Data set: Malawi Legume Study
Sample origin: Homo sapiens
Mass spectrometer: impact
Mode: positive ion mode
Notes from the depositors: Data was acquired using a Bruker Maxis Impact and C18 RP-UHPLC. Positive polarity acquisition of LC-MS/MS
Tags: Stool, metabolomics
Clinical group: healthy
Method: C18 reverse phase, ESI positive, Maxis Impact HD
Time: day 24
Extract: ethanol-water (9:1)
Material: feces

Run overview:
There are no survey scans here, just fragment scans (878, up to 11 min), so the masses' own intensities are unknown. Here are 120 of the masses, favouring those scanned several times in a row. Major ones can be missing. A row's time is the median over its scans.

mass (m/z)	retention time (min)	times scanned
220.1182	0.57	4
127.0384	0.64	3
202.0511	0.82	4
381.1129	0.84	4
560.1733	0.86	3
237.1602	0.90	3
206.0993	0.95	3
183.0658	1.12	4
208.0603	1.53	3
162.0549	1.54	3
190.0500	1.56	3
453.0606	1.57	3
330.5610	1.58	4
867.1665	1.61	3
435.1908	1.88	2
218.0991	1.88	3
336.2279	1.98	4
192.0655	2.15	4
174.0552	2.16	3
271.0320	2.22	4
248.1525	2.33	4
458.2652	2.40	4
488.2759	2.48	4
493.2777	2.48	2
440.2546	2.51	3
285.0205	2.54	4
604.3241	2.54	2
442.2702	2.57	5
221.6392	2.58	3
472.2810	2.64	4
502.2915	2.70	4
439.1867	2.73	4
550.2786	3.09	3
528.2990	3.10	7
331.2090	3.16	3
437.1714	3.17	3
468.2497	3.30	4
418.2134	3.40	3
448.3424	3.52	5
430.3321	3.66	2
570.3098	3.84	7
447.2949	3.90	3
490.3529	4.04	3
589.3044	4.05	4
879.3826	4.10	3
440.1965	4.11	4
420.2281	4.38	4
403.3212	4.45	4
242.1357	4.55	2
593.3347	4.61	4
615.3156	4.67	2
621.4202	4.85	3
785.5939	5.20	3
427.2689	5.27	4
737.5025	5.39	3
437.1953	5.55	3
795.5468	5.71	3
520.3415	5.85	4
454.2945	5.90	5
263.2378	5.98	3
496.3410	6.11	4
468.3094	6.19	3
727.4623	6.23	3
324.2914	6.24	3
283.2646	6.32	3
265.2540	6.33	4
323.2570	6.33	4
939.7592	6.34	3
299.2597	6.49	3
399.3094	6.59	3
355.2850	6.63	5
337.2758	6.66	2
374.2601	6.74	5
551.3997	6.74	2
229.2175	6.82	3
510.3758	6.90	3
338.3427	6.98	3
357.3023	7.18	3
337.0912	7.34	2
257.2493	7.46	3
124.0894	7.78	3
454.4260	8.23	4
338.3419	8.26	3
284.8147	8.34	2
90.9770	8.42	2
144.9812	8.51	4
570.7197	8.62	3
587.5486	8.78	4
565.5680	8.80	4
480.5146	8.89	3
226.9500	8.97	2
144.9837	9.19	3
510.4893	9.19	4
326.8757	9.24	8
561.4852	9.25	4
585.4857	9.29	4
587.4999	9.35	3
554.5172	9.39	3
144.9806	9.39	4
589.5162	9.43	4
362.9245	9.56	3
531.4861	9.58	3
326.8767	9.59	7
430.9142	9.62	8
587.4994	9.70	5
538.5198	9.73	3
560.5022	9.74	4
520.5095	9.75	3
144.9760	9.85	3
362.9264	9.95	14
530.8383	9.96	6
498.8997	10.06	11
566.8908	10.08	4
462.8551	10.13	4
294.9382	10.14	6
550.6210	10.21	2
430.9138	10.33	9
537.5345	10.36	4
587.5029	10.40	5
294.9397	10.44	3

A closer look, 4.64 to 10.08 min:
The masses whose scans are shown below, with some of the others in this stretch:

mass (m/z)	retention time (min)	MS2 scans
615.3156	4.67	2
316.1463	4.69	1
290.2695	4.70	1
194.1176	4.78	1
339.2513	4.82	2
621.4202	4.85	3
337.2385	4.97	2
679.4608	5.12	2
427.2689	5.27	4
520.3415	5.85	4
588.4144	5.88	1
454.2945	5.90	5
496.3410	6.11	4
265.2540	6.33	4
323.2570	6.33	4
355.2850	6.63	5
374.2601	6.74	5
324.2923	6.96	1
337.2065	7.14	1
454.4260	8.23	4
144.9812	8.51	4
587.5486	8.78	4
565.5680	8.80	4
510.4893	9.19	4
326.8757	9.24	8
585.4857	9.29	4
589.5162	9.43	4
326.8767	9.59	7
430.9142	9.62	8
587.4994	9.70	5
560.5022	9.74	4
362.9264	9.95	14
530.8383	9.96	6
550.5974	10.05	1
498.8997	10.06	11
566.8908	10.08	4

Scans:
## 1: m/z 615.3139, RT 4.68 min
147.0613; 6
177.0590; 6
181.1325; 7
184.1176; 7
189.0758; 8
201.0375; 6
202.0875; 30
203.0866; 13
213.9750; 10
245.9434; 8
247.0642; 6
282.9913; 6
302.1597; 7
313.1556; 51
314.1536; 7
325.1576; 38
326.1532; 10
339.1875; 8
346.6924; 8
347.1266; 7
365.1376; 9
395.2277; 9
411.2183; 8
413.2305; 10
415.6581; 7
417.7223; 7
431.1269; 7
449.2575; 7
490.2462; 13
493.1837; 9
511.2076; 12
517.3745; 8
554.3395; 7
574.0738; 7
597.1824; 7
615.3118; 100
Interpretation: Tentative composition C33H44N4NaO6+. Confidence 0.56.
Peak formulas, by exact mass: 202.0875: C12H12NO2+; 203.0866: C16H11+; 247.0642: C5H12N4NaO6+; 511.2076: C30H32NaO6+; 615.3118: C33H44N4NaO6+ precursor
Structure candidates for C33H44N4O6 [M+Na]+, most likely first: 47% Urobilinogen, CCC1=C(C)C(Cc2[nH]c(Cc3[nH]c(CC4NC(=O)C(C)=C4CC)c(C)c3CCC(=O)O)c(CCC(=O)O)c2C)NC1=O; 53% none of these

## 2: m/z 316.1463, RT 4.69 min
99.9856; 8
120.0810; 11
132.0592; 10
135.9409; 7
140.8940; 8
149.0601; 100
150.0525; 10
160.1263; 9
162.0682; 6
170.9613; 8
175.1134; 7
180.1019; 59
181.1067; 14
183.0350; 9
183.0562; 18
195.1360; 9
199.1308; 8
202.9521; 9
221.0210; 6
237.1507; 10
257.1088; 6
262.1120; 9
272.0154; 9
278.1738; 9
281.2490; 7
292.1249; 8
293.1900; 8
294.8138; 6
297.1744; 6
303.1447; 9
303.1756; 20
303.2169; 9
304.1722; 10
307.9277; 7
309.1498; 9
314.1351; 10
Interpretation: Low-mass fragments fit 120.0810 C8H10N+.

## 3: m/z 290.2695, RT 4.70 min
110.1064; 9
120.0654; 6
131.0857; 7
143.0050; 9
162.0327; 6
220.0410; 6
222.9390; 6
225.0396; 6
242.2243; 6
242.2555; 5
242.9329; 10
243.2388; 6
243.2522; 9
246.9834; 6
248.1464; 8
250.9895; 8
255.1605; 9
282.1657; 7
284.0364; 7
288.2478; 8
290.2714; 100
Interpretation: Tentative composition C16H36NO3+. A better scan would help confirm this.

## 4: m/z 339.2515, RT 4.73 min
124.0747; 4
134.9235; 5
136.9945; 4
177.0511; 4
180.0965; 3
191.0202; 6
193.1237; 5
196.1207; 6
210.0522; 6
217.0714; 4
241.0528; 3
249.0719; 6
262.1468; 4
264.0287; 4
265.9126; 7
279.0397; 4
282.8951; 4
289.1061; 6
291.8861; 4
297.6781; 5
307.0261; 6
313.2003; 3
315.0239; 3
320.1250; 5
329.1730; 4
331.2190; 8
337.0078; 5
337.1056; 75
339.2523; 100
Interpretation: Tentative composition C18H36NaO4+. A better scan would help confirm this.

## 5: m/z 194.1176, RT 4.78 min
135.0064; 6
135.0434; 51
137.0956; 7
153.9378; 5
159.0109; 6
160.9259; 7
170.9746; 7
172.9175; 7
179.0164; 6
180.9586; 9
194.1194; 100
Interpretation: Tentative composition C11H16NO2+. Confidence 0.89.
Peak formulas, by exact mass: 135.0434: C8H7O2+; 137.0956: C9H13O+; 194.1194: C11H16NO2+ precursor

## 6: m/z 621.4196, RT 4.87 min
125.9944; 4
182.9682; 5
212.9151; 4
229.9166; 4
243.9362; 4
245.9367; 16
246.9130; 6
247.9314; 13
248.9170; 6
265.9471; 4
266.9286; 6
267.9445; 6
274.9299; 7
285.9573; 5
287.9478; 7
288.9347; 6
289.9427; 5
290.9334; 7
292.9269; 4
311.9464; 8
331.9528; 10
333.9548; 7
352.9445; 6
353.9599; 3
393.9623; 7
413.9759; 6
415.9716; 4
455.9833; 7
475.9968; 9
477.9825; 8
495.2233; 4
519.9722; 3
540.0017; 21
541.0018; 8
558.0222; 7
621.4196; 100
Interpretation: The ion is C30H62NaO11+. This ion alone may not settle the call.

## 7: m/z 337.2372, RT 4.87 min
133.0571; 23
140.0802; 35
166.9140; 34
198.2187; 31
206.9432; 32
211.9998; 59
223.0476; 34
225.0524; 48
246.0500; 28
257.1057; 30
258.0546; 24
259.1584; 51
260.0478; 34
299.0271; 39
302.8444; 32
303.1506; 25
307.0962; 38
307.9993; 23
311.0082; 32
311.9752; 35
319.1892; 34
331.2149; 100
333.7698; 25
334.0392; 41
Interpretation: Tentative composition C20H33O4+. A better scan would help confirm this.

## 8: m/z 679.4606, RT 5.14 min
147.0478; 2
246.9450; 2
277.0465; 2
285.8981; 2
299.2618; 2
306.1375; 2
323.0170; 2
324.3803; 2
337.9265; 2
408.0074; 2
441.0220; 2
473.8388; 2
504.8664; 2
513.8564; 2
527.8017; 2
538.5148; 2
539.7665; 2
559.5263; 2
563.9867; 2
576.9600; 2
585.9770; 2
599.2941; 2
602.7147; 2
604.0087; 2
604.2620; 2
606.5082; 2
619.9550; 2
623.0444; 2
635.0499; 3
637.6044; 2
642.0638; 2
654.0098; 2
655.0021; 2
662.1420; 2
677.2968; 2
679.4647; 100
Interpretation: Tentative composition C33H68NaO12+. This ion alone may not settle the call.

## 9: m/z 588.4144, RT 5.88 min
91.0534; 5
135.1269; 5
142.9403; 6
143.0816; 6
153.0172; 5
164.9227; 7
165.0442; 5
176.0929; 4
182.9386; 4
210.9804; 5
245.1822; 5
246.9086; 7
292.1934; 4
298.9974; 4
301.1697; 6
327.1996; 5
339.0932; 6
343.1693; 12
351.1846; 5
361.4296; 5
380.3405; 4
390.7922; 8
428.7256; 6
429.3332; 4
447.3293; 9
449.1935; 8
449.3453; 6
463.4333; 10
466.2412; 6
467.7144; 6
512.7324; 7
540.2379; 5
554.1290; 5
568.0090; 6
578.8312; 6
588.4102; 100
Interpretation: Tentative composition C30H55N5NaO5+. This ion alone may not settle the call.

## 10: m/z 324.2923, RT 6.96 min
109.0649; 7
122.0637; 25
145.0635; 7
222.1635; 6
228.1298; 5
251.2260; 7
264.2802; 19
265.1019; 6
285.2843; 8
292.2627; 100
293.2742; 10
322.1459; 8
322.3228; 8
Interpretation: Ranked ion formulas (unconfirmed): C20H38NO2+ 0.27.

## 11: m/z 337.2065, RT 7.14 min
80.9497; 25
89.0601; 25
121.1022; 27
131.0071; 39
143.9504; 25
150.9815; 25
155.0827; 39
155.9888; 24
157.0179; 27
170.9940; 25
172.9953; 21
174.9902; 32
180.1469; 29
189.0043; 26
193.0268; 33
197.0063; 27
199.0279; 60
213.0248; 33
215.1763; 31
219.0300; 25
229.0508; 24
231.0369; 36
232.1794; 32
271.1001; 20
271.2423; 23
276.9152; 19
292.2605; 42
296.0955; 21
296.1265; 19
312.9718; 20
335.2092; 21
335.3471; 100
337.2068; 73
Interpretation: Low-mass fragments fit 121.1022 C9H13+, 89.0601 C4H9O2+.

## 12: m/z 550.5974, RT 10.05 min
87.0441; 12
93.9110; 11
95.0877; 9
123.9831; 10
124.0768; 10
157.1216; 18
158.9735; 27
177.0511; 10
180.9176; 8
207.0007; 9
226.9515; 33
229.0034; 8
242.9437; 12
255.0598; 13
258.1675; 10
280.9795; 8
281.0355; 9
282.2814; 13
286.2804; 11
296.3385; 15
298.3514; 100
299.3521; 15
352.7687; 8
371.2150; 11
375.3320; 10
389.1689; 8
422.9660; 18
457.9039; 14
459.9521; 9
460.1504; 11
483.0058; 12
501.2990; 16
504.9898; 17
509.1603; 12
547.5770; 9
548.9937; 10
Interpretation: Low-mass fragments fit 124.0768 C7H10NO+, 87.0441 C4H7O2+.

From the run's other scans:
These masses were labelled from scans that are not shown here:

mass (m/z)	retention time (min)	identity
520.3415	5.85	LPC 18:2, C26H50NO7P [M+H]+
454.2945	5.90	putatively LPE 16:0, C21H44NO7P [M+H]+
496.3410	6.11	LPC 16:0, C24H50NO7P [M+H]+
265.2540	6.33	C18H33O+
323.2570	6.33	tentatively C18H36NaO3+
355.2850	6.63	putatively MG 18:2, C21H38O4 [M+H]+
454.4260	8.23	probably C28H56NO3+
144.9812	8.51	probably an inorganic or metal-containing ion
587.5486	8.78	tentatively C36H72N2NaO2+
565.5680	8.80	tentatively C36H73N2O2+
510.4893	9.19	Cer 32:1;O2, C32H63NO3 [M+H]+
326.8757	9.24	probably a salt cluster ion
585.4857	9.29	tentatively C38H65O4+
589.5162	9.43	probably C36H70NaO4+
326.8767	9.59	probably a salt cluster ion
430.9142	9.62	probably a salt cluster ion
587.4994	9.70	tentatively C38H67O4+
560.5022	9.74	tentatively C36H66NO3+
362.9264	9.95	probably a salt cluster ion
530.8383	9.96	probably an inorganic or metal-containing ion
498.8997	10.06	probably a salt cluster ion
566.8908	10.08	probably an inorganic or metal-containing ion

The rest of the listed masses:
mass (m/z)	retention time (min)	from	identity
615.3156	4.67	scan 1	tentatively C33H44N4NaO6+
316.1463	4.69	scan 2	no label
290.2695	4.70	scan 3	tentatively C16H36NO3+
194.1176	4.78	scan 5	tentatively C11H16NO2+
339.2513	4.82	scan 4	tentatively C18H36NaO4+
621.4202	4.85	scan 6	probably C30H62NaO11+
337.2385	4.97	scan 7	tentatively C20H33O4+
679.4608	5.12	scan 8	tentatively C33H68NaO12+
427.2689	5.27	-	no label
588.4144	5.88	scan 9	tentatively C30H55N5NaO5+
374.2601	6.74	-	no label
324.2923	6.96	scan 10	no label
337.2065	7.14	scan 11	no label
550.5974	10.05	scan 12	no label